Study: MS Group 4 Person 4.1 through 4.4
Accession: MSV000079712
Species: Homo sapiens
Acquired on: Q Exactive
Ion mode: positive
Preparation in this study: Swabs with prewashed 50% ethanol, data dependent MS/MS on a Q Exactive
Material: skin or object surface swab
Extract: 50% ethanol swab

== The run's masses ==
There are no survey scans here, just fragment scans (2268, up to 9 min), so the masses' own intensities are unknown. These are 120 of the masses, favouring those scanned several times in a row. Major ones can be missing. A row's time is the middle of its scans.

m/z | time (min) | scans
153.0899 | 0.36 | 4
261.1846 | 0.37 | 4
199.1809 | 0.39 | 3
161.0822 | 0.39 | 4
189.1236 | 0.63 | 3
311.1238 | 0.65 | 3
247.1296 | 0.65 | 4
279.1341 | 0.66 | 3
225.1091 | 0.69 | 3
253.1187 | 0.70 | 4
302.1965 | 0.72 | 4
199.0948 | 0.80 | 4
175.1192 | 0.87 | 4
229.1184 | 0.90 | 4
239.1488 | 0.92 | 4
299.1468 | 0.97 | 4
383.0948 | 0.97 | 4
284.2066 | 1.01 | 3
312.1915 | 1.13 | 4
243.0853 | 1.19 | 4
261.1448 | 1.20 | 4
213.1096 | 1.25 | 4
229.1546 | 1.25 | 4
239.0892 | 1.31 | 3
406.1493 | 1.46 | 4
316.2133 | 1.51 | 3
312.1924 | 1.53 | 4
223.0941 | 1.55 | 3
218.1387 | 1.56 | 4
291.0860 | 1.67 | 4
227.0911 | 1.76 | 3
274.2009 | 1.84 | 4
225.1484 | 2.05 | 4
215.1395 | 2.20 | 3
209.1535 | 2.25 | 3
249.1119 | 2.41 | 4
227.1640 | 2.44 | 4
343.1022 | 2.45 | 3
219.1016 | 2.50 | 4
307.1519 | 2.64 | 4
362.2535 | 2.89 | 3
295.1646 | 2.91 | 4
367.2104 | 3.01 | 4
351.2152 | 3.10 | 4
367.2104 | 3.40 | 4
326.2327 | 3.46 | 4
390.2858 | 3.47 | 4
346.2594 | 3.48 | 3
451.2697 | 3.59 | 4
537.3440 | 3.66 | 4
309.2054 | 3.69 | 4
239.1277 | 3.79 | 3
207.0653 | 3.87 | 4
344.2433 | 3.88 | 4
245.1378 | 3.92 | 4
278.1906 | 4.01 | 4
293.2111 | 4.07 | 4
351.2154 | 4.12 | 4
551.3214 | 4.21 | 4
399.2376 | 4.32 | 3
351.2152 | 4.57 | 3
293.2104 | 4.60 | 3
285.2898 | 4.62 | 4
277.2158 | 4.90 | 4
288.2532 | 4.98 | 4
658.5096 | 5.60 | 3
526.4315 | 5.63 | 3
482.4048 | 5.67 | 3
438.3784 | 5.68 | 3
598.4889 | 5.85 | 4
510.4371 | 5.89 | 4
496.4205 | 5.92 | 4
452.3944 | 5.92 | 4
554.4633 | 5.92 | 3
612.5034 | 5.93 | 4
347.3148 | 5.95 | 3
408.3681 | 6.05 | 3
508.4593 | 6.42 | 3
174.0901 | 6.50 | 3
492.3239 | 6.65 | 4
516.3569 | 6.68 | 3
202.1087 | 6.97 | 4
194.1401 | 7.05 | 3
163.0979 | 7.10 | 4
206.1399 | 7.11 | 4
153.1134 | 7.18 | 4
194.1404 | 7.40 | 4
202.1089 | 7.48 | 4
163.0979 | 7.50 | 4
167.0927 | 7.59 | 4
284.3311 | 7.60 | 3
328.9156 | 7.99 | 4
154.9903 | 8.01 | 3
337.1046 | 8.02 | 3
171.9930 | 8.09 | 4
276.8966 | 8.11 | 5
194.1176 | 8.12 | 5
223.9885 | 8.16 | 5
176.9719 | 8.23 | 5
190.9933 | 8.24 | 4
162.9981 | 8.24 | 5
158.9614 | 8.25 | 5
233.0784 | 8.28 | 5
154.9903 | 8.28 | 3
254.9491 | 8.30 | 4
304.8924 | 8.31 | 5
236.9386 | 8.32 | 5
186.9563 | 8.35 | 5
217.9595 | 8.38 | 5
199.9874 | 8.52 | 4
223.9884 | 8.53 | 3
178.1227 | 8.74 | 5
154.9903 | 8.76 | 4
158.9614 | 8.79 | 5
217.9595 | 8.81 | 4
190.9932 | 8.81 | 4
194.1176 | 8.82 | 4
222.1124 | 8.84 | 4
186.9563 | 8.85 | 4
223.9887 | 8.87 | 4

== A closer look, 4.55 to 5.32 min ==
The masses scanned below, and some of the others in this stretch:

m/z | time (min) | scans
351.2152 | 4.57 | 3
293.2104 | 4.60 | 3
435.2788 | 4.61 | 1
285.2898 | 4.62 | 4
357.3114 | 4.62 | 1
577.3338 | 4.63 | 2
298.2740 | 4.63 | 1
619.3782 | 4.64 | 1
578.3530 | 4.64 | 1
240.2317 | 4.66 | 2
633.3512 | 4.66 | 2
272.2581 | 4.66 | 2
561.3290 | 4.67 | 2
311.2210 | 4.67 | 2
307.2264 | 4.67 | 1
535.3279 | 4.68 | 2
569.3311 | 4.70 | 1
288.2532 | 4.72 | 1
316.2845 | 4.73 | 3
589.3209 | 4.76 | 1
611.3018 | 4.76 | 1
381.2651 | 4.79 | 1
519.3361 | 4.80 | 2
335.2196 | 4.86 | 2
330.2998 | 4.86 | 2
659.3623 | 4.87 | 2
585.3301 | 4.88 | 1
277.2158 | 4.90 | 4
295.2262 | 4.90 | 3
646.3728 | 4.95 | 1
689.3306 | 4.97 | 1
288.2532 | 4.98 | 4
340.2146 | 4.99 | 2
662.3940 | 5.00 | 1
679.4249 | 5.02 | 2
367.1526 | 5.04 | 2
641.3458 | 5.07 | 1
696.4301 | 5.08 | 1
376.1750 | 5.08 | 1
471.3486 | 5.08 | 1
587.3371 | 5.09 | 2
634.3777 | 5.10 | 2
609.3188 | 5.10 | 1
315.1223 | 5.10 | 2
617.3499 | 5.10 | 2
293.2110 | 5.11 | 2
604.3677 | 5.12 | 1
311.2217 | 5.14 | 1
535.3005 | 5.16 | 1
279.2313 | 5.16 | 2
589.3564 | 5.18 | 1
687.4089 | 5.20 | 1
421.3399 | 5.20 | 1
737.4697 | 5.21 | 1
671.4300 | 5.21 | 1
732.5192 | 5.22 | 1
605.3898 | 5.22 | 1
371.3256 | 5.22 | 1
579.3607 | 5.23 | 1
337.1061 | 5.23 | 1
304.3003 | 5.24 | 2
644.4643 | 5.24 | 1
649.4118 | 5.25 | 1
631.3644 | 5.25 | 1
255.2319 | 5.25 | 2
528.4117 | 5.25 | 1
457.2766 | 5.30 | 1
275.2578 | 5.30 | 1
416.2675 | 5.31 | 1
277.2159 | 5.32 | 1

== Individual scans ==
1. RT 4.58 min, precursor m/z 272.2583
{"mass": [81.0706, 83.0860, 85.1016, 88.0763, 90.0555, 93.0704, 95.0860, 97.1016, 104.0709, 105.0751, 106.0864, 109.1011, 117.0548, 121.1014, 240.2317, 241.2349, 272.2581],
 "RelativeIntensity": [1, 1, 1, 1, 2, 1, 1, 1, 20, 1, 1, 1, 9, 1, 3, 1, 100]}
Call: The ion is C16H34NO2+. Estimated probability 1.00.
Peak formulas, by exact mass:
  85.1016 C6H13+
  95.0860 C7H11+
  240.2317 C15H30NO+ loss of CH4O
  272.2581 C16H34NO2+ (precursor)

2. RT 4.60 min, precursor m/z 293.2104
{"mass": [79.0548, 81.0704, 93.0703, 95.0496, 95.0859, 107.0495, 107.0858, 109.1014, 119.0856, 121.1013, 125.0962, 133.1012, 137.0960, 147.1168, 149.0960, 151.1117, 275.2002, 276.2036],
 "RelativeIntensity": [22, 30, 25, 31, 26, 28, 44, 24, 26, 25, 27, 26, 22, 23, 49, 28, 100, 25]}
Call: The ion is C18H29O3+. Estimated probability 1.00.
Peak formulas, by exact mass:
  79.0548 C6H7+
  81.0704 C6H9+
  93.0703 C7H9+
  95.0496 C6H7O+
  95.0859 C7H11+
  107.0495 C7H7O+
  107.0858 C8H11+
  109.1014 C8H13+
  119.0856 C9H11+
  121.1013 C9H13+
  125.0962 C8H13O+
  133.1012 C10H13+
  137.0960 C9H13O+
  147.1168 C11H15+
  149.0960 C10H13O+
  151.1117 C10H15O+
  275.2002 C18H27O2+ loss of H2O

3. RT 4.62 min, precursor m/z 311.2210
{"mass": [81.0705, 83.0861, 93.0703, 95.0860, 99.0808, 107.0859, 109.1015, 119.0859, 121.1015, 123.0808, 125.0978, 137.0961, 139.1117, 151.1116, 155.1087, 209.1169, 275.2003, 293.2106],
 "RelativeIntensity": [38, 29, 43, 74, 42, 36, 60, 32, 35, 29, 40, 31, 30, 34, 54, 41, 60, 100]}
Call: The ion is C18H31O4+. Estimated probability 1.00.
Peak formulas, by exact mass:
  81.0705 C6H9+
  83.0861 C6H11+
  93.0703 C7H9+
  95.0860 C7H11+
  99.0808 C6H11O+
  107.0859 C8H11+
  109.1015 C8H13+
  119.0859 C9H11+
  121.1015 C9H13+
  123.0808 C8H11O+
  137.0961 C9H13O+
  139.1117 C9H15O+
  151.1116 C10H15O+
  209.1169 C12H17O3+
  275.2003 C18H27O2+ loss of 2 H2O
  293.2106 C18H29O3+ loss of H2O

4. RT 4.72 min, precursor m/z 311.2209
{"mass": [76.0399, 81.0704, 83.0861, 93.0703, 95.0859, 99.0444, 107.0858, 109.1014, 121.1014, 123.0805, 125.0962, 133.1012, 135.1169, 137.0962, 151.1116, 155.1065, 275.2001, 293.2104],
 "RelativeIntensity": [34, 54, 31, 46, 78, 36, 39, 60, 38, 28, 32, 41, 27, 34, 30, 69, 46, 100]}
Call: The ion is C18H31O4+. Estimated probability 1.00.
Peak formulas, by exact mass:
  81.0704 C6H9+
  83.0861 C6H11+
  93.0703 C7H9+
  95.0859 C7H11+
  99.0444 C5H7O2+
  107.0858 C8H11+
  109.1014 C8H13+
  121.1014 C9H13+
  123.0805 C8H11O+
  125.0962 C8H13O+
  133.1012 C10H13+
  135.1169 C10H15+
  137.0962 C9H13O+
  151.1116 C10H15O+
  155.1065 C9H15O2+
  275.2001 C18H27O2+ loss of 2 H2O
  293.2104 C18H29O3+ loss of H2O

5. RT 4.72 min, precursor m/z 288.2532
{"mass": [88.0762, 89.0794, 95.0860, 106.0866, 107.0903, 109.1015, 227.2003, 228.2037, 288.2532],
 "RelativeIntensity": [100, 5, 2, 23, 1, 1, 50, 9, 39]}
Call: Level 2: Lauryl diethanolamide | C16H33NO3 | [M+H]+ | CCCCCCCCCCCC(=O)N(CCO)CCO The spectrum does not place double bonds or branches. (Lipids and lipid-like molecules / Fatty Acyls).
Peak formulas, by exact mass:
  88.0762 C4H10NO+
  95.0860 C7H11+
  106.0866 C4H12NO2+
  109.1015 C8H13+
  227.2003 C14H27O2+ loss of C2H7NO
  288.2532 C16H34NO3+ (precursor)

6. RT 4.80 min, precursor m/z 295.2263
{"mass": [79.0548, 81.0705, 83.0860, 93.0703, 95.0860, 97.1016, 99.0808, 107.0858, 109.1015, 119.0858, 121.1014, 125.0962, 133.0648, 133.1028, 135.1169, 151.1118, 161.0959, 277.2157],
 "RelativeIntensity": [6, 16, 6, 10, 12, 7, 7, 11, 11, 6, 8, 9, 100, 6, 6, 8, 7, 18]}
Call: Ion C18H31O3+, likely [M+H]+ of C18H30O3; structure open. Estimated probability 0.92.
Peak formulas, by exact mass:
  79.0548 C6H7+
  81.0705 C6H9+
  83.0860 C6H11+
  93.0703 C7H9+
  95.0860 C7H11+
  97.1016 C7H13+
  99.0808 C6H11O+
  107.0858 C8H11+
  109.1015 C8H13+
  119.0858 C9H11+
  121.1014 C9H13+
  125.0962 C8H13O+
  133.0648 C9H9O+
  135.1169 C10H15+
  151.1118 C10H15O+
  161.0959 C11H13O+
  277.2157 C18H29O2+ loss of H2O

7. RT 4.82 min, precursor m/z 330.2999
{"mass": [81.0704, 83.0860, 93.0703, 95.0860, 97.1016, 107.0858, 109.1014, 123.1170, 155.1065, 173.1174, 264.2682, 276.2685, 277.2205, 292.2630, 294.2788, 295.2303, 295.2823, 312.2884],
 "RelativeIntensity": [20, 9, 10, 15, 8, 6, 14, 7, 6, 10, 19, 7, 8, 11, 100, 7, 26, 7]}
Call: Ion C19H40NO3+, likely [M+H]+ of C19H39NO3; structure open. Estimated probability 0.92.
Structure candidates for C19H39NO3 [M+H]+, most likely first:
  Penaresidin A, CCC(C)C(O)CCCCCCCCCCC1NC(CO)C1O (5%)
  CCC(C)CC(O)CCCCCCCCCC1NC(CO)C1O (3%)
  not listed (92%)
Peak formulas, by exact mass:
  81.0704 C6H9+
  83.0860 C6H11+
  93.0703 C7H9+
  95.0860 C7H11+
  97.1016 C7H13+
  107.0858 C8H11+
  109.1014 C8H13+
  123.1170 C9H15+
  155.1065 C9H15O2+
  173.1174 C9H17O3+
  264.2682 C18H34N+
  276.2685 C19H34N+ loss of 3 H2O
  294.2788 C19H36NO+ loss of 2 H2O
  312.2884 C19H38NO2+ loss of H2O

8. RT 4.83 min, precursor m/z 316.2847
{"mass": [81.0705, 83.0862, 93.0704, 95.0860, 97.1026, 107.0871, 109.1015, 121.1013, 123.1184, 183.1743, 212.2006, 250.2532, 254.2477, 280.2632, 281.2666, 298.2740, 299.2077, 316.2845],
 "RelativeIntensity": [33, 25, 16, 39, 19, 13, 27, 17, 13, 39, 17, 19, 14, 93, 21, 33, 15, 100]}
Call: The ion is C18H38NO3+. Estimated probability 1.00.
Peak formulas, by exact mass:
  81.0705 C6H9+
  83.0862 C6H11+
  93.0704 C7H9+
  95.0860 C7H11+
  109.1015 C8H13+
  121.1013 C9H13+
  183.1743 C12H23O+
  212.2006 C13H26NO+
  250.2532 C17H32N+
  254.2477 C16H32NO+ loss of C2H6O2
  280.2632 C18H34NO+ loss of 2 H2O
  298.2740 C18H36NO2+ loss of H2O
  316.2845 C18H38NO3+ (precursor)

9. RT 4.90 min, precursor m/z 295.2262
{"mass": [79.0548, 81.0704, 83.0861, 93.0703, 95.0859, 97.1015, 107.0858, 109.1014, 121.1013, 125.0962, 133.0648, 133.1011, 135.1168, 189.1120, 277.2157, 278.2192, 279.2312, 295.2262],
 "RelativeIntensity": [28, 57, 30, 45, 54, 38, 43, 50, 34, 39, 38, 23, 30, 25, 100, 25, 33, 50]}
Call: The ion is C18H31O3+. Estimated probability 1.00.
Peak formulas, by exact mass:
  79.0548 C6H7+
  81.0704 C6H9+
  83.0861 C6H11+
  93.0703 C7H9+
  95.0859 C7H11+
  97.1015 C7H13+
  107.0858 C8H11+
  109.1014 C8H13+
  121.1013 C9H13+
  125.0962 C8H13O+
  133.0648 C9H9O+
  133.1011 C10H13+
  135.1168 C10H15+
  277.2157 C18H29O2+ loss of H2O
  295.2262 C18H31O3+ (precursor)

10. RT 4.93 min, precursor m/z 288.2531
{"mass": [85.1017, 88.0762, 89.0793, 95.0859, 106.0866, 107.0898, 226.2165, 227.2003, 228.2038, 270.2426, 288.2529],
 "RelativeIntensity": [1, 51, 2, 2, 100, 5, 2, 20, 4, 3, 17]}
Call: The ion is C16H34NO3+. Estimated probability 1.00. Likely class: Fatty Acyls.
Peak formulas, by exact mass:
  88.0762 C4H10NO+
  106.0866 C4H12NO2+
  227.2003 C14H27O2+ loss of C2H7NO
  288.2529 C16H34NO3+ (precursor)

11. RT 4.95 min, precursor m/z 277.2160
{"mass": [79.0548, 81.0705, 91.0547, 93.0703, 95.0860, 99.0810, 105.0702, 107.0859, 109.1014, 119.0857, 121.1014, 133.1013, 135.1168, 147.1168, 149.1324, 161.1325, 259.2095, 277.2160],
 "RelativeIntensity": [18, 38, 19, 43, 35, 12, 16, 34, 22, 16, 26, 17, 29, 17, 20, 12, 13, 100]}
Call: Appears at about the same time as scan 6, and the two masses fit one molecule, C18H30O3, as [M+H]+ there and [M+H-H2O]+ here. That would make the ion C18H29O2+.
Peak formulas, by exact mass:
  79.0548 C6H7+
  81.0705 C6H9+
  91.0547 C7H7+
  93.0703 C7H9+
  95.0860 C7H11+
  99.0810 C6H11O+
  105.0702 C8H9+
  107.0859 C8H11+
  109.1014 C8H13+
  119.0857 C9H11+
  121.1014 C9H13+
  133.1013 C10H13+
  135.1168 C10H15+
  147.1168 C11H15+
  149.1324 C11H17+
  161.1325 C12H17+
  277.2160 C18H29O2+ (precursor)

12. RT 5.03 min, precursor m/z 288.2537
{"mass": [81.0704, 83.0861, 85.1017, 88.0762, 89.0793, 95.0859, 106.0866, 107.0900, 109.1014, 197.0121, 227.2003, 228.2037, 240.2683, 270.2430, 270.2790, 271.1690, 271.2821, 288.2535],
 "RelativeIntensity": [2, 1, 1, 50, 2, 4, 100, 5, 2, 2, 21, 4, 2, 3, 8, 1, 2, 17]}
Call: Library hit: Lauryl diethanolamide; C16H33NO3; [M+H]+; CCCCCCCCCCCC(=O)N(CCO)CCO. The spectrum does not place double bonds or branches. Compound class: Lipids and lipid-like molecules / Fatty Acyls.
Peak formulas, by exact mass:
  81.0704 C6H9+
  83.0861 C6H11+
  85.1017 C6H13+
  88.0762 C4H10NO+
  95.0859 C7H11+
  106.0866 C4H12NO2+
  109.1014 C8H13+
  227.2003 C14H27O2+ loss of C2H7NO
  270.2430 C16H32NO2+ loss of H2O
  288.2535 C16H34NO3+ (precursor)

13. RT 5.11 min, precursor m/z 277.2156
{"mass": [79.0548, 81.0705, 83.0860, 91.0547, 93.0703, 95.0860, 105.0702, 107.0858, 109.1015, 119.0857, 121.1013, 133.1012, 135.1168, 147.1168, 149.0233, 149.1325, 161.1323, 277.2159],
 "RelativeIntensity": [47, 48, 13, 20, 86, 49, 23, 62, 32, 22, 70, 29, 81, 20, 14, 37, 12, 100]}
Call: This mass peaks at the same time as that of scan 6, and together they fit one molecule, C18H30O3, as [M+H]+ there and [M+H-H2O]+ here. So this ion is probably C18H29O2+.
Peak formulas, by exact mass:
  79.0548 C6H7+
  81.0705 C6H9+
  83.0860 C6H11+
  91.0547 C7H7+
  93.0703 C7H9+
  95.0860 C7H11+
  105.0702 C8H9+
  107.0858 C8H11+
  109.1015 C8H13+
  119.0857 C9H11+
  121.1013 C9H13+
  133.1012 C10H13+
  135.1168 C10H15+
  147.1168 C11H15+
  149.1325 C11H17+
  161.1323 C12H17+
  277.2159 C18H29O2+ (precursor)

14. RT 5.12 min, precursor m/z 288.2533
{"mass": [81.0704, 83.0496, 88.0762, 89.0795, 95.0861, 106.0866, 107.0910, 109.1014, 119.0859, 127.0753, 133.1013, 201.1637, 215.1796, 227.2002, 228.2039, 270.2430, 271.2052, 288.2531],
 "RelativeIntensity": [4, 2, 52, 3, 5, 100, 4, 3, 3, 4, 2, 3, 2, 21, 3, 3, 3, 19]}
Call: Level 3: C16H33NO3 | [M+H]+ | Lauryl diethanolamide or isomer | CCCCCCCCCCCC(=O)N(CCO)CCO Chain, branch and double-bond positions are not determined. Belongs to Lipids and lipid-like molecules > Fatty Acyls.
Peak formulas, by exact mass:
  81.0704 C6H9+
  88.0762 C4H10NO+
  95.0861 C7H11+
  106.0866 C4H12NO2+
  109.1014 C8H13+
  227.2002 C14H27O2+ loss of C2H7NO
  270.2430 C16H32NO2+ loss of H2O
  288.2531 C16H34NO3+ (precursor)

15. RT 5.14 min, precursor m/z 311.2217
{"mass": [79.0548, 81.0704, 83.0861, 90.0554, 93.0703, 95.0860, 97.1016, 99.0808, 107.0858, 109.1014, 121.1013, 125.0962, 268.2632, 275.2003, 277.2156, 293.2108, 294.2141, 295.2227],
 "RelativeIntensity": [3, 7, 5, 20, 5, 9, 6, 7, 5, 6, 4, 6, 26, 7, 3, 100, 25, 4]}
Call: The ion is C18H31O4+. Estimated probability 1.00.
Peak formulas, by exact mass:
  81.0704 C6H9+
  83.0861 C6H11+
  93.0703 C7H9+
  95.0860 C7H11+
  97.1016 C7H13+
  99.0808 C6H11O+
  107.0858 C8H11+
  109.1014 C8H13+
  125.0962 C8H13O+
  275.2003 C18H27O2+ loss of 2 H2O
  293.2108 C18H29O3+ loss of H2O

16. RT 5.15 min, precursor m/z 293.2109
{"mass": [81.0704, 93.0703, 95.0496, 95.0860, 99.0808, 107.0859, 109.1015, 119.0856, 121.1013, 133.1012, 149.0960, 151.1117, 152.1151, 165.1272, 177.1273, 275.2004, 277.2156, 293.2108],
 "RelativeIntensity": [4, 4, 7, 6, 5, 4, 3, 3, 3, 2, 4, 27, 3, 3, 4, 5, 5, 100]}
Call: The ion is C18H29O3+. Estimated probability 1.00.
Peak formulas, by exact mass:
  81.0704 C6H9+
  93.0703 C7H9+
  95.0496 C6H7O+
  95.0860 C7H11+
  99.0808 C6H11O+
  107.0859 C8H11+
  109.1015 C8H13+
  119.0856 C9H11+
  121.1013 C9H13+
  133.1012 C10H13+
  149.0960 C10H13O+
  151.1117 C10H15O+
  165.1272 C11H17O+
  177.1273 C12H17O+
  275.2004 C18H27O2+ loss of H2O
  293.2108 C18H29O3+ (precursor)

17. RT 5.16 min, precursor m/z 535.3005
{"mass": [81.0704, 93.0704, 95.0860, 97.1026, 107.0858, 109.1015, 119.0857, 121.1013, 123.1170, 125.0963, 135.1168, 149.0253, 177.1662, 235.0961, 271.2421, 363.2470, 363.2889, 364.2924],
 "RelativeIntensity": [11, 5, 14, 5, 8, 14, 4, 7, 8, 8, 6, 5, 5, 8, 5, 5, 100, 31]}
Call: Low-mass fragments fit 135.1168 C10H15+, 125.0963 C8H13O+, 123.1170 C9H15+, 121.1013 C9H13+, 109.1015 C8H13+, 107.0858 C8H11+, 95.0860 C7H11+, 93.0704 C7H9+, 81.0704 C6H9+. Tentative formulas, best first: C28H43N2O8+, score 0.38.

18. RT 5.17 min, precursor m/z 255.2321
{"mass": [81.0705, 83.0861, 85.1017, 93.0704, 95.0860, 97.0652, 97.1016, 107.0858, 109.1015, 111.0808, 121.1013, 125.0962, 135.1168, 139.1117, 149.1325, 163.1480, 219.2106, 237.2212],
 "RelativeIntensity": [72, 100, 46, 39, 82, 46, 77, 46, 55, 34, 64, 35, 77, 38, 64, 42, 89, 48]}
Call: The ion is C16H31O2+. Estimated probability 1.00. Likely class: Fatty Acyls.
Peak formulas, by exact mass:
  81.0705 C6H9+
  83.0861 C6H11+
  85.1017 C6H13+
  93.0704 C7H9+
  95.0860 C7H11+
  97.0652 C6H9O+
  97.1016 C7H13+
  107.0858 C8H11+
  109.1015 C8H13+
  111.0808 C7H11O+
  121.1013 C9H13+
  125.0962 C8H13O+
  135.1168 C10H15+
  139.1117 C9H15O+
  219.2106 C16H27+ loss of 2 H2O
  237.2212 C16H29O+ loss of H2O

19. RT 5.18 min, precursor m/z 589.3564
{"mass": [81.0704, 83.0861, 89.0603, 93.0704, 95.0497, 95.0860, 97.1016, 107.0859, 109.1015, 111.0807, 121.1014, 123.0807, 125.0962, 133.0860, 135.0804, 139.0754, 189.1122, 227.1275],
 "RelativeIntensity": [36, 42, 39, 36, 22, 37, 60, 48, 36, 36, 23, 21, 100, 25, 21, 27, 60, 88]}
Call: Low-mass fragments fit 135.0804 C9H11O+, 133.0860 C6H13O3+, 125.0962 C8H13O+, 123.0807 C8H11O+, 121.1014 C9H13+, 111.0807 C7H11O+, 109.1015 C8H13+, 107.0859 C8H11+, 97.1016 C7H13+, 95.0860 C7H11+, 95.0497 C6H7O+, 93.0704 C7H9+, 89.0603 C4H9O2+, 83.0861 C6H11+, 81.0704 C6H9+. Commonly read as 133.0860 (polyethylene glycol unit), 89.0603 (polyethylene glycol unit), though other structures fit.

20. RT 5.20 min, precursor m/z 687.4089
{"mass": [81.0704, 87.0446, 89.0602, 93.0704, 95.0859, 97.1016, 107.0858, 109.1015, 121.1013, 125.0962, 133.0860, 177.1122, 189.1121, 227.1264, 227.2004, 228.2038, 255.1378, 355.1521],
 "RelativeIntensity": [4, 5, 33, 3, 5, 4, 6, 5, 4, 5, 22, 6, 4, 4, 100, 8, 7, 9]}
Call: Low-mass fragments fit 133.0860 C6H13O3+, 125.0962 C8H13O+, 107.0858 C8H11+, 95.0859 C7H11+, 89.0602 C4H9O2+. Commonly read as 133.0860 (polyethylene glycol unit), 89.0602 (polyethylene glycol unit), though other structures fit. Tentative formulas, best first: C37H60NaO10+, score 0.10.

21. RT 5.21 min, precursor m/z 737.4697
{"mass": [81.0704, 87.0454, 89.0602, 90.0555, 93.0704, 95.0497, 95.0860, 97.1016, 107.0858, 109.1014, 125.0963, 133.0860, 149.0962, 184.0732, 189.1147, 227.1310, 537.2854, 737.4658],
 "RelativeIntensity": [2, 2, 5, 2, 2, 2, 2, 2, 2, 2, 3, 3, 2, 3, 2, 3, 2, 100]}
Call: Low-mass fragments fit 149.0962 C10H13O+, 133.0860 C6H13O3+, 125.0963 C8H13O+, 109.1014 C8H13+, 107.0858 C8H11+, 97.1016 C7H13+, 95.0860 C7H11+, 95.0497 C6H7O+, 93.0704 C7H9+, 90.0555 C3H8NO2+, 89.0602 C4H9O2+, 81.0704 C6H9+. Commonly read as 133.0860 (polyethylene glycol unit), 89.0602 (polyethylene glycol unit), though other structures fit.

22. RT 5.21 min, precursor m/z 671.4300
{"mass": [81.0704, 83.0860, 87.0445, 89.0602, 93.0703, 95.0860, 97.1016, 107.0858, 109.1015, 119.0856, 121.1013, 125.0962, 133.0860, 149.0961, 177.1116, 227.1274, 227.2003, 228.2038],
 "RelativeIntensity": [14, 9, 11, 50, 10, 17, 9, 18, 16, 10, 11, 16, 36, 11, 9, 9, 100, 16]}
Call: Low-mass fragments fit 149.0961 C10H13O+, 133.0860 C6H13O3+, 125.0962 C8H13O+, 121.1013 C9H13+, 119.0856 C9H11+, 109.1015 C8H13+, 107.0858 C8H11+, 97.1016 C7H13+, 95.0860 C7H11+, 93.0703 C7H9+, 89.0602 C4H9O2+, 87.0445 C4H7O2+, 83.0860 C6H11+, 81.0704 C6H9+. Commonly read as 133.0860 (polyethylene glycol unit), 89.0602 (polyethylene glycol unit), though other structures fit.

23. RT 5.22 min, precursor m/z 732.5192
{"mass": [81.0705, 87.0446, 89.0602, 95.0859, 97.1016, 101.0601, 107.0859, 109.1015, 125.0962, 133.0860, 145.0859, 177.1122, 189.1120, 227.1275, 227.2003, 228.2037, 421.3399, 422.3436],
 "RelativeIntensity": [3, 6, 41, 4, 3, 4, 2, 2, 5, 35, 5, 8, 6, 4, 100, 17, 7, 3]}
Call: Low-mass fragments fit 133.0860 C6H13O3+, 125.0962 C8H13O+, 89.0602 C4H9O2+, 87.0446 C4H7O2+. Commonly read as 133.0860 (polyethylene glycol unit), 89.0602 (polyethylene glycol unit), though other structures fit. Tentative formulas, best first: C39H75NO9P+, score 0.19.

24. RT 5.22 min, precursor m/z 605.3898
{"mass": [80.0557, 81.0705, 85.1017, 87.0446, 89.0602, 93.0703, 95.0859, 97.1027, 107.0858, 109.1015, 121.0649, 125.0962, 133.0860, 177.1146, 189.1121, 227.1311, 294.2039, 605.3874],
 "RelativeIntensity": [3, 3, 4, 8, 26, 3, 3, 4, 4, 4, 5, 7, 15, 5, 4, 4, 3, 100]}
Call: Tentative composition C29H58NaO11+. Another ion of the same compound would help confirm this. Estimated probability 0.56.
Peak formulas, by exact mass:
  81.0705 C6H9+
  85.1017 C6H13+
  87.0446 C4H7O2+
  89.0602 C4H9O2+
  93.0703 C7H9+
  95.0859 C7H11+
  107.0858 C8H11+
  109.1015 C8H13+
  121.0649 C8H9O+
  125.0962 C8H13O+
  133.0860 C6H13O3+
  189.1121 C9H17O4+
  605.3874 C29H58NaO11+ (precursor)

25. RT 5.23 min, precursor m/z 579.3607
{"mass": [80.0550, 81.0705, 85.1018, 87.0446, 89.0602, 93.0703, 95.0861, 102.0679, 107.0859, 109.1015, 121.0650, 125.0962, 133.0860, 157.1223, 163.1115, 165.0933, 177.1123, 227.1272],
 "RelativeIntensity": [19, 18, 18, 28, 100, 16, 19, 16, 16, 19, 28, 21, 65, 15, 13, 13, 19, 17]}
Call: Low-mass fragments fit 157.1223 C9H17O2+, 133.0860 C6H13O3+, 125.0962 C8H13O+, 121.0650 C8H9O+, 109.1015 C8H13+, 107.0859 C8H11+, 95.0861 C7H11+, 93.0703 C7H9+, 89.0602 C4H9O2+, 87.0446 C4H7O2+, 85.1018 C6H13+, 81.0705 C6H9+. Commonly read as 133.0860 (polyethylene glycol unit), 89.0602 (polyethylene glycol unit), though other structures fit.

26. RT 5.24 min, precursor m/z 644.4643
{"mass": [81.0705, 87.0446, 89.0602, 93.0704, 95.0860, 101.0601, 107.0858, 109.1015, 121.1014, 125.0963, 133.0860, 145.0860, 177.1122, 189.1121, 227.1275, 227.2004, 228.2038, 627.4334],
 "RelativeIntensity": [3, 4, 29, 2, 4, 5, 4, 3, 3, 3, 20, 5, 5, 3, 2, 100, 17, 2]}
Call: Tentative formulas, best first: C35H67NO7P+, score 0.66. Top candidate: [M+H]+ of C35H66NO7P. Under C35H67NO7P+: fragments: 227.2004 C14H27O2+, 145.0860 C7H13O3+, 101.0601 C5H9O2+, 87.0446 C4H7O2+.

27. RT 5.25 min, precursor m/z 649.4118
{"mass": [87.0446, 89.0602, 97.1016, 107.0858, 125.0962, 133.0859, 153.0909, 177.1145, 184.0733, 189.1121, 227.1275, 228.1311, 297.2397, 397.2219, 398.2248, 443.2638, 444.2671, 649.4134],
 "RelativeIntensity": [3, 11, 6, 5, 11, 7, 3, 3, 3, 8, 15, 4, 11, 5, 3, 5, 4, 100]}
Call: Tentative composition C31H62NaO12+. Another ion of the same compound would help confirm this. Estimated probability 0.74.
Peak formulas, by exact mass:
  87.0446 C4H7O2+
  89.0602 C4H9O2+
  97.1016 C7H13+
  107.0858 C8H11+
  125.0962 C8H13O+
  133.0859 C6H13O3+
  153.0909 C9H13O2+
  189.1121 C9H17O4+
  227.1275 C12H19O4+
  297.2397 C16H34NaO3+
  649.4134 C31H62NaO12+ (precursor)

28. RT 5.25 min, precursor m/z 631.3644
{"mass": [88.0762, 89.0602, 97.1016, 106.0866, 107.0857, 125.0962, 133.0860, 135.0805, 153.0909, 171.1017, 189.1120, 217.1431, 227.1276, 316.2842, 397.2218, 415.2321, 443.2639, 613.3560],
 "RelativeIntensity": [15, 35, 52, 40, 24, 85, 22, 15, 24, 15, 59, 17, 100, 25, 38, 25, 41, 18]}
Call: Ion C32H55O12+, likely [M+H]+ of C32H54O12; structure open. Estimated probability 0.78.
Peak formulas, by exact mass:
  89.0602 C4H9O2+
  97.1016 C7H13+
  107.0857 C8H11+
  125.0962 C8H13O+
  133.0860 C6H13O3+
  135.0805 C9H11O+
  153.0909 C9H13O2+
  171.1017 C9H15O3+
  189.1120 C9H17O4+
  217.1431 C11H21O4+
  227.1276 C12H19O4+
  397.2218 C21H33O7+
  415.2321 C21H35O8+
  443.2639 C23H39O8+
  613.3560 C32H53O11+ loss of H2O

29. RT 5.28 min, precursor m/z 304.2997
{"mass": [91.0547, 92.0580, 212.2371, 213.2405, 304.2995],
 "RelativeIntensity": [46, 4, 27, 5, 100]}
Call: [M]+ of C21H38N: Benzododecinium, CCCCCCCCCCCC[N+](C)(C)Cc1ccccc1, or an isomer much like it. Estimated probability 0.97. Likely class: Benzene and substituted derivatives.
Peak formulas, by exact mass:
  91.0547 C7H7+
  212.2371 C14H30N+ loss of C7H8
  304.2995 C21H38N+ (precursor)

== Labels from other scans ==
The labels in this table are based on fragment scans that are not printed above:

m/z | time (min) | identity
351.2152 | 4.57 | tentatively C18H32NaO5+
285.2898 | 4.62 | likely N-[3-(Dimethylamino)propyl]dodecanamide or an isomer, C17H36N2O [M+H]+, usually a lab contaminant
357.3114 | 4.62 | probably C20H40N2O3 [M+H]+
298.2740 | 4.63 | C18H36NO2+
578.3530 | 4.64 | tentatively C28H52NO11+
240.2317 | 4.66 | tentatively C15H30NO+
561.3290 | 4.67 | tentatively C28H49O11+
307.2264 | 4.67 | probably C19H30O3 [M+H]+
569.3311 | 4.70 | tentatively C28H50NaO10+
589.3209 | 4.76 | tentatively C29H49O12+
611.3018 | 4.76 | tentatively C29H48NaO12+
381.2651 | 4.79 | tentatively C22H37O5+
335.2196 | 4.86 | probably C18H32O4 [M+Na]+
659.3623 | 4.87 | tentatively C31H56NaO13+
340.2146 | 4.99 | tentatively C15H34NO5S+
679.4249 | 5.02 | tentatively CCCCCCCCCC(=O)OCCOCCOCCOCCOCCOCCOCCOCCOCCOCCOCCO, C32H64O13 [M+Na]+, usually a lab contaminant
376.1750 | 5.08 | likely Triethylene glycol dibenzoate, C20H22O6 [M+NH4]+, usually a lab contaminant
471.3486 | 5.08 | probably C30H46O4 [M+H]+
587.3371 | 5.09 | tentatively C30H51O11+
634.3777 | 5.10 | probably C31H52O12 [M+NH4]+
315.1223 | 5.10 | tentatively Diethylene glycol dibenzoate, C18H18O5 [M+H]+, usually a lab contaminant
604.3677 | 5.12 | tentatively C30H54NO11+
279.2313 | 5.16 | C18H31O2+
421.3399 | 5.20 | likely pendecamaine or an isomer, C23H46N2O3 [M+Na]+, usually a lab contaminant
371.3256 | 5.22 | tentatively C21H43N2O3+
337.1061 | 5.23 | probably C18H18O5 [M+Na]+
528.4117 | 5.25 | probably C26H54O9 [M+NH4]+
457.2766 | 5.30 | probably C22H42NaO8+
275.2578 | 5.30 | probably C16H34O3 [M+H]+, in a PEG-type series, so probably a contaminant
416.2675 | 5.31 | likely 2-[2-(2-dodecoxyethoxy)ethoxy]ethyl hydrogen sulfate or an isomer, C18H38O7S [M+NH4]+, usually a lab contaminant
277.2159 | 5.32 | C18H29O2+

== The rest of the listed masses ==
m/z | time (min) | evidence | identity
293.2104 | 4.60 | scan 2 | C18H29O3+
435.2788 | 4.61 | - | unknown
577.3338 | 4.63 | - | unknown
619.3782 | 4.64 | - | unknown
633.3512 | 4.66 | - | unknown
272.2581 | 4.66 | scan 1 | C16H34NO2+
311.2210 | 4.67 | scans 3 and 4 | C18H31O4+
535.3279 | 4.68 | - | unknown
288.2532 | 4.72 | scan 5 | putatively Lauryl diethanolamide or an isomer, C16H33NO3 [M+H]+, usually a lab contaminant
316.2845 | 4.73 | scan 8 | C18H38NO3+
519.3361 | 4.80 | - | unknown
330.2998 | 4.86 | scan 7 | probably C19H39NO3 [M+H]+
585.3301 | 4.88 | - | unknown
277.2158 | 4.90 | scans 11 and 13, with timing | probably [M+H-H2O]+ of the molecule that gives 295.2262 (C18H30O3)
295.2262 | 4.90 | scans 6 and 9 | probably C18H30O3 [M+H]+
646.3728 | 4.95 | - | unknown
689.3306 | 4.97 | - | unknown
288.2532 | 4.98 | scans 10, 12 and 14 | putatively Lauryl diethanolamide or an isomer, C16H33NO3 [M+H]+, usually a lab contaminant
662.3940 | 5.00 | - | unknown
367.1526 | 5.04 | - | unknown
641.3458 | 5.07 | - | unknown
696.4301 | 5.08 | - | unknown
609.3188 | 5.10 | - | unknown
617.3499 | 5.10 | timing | probably [M+H]+ of the molecule that gives 634.3777 (C31H52O12)
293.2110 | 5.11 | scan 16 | C18H29O3+
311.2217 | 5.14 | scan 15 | C18H31O4+
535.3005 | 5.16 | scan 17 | unknown
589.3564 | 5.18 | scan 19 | unknown
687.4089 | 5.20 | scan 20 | unknown
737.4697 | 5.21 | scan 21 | unknown
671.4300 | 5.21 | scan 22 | unknown
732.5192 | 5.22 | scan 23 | unknown
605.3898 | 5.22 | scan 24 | tentatively C29H58NaO11+
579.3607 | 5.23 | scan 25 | unknown
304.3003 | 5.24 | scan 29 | Benzododecinium or an isomer, C21H38N [M]+, usually a lab contaminant
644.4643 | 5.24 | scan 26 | unknown
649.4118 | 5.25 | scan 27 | tentatively C31H62NaO12+
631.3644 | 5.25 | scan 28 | probably C32H54O12 [M+H]+
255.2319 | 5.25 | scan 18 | C16H31O2+

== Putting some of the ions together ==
- At 4.90 min, 2 masses probably come from one molecule, C18H30O3: 295.2262 [M+H]+ and 277.2158 [M+H-H2O]+.
- At 5.10 min, 2 masses probably come from one molecule, C31H52O12: 634.3777 [M+NH4]+ and 617.3499 [M+H]+.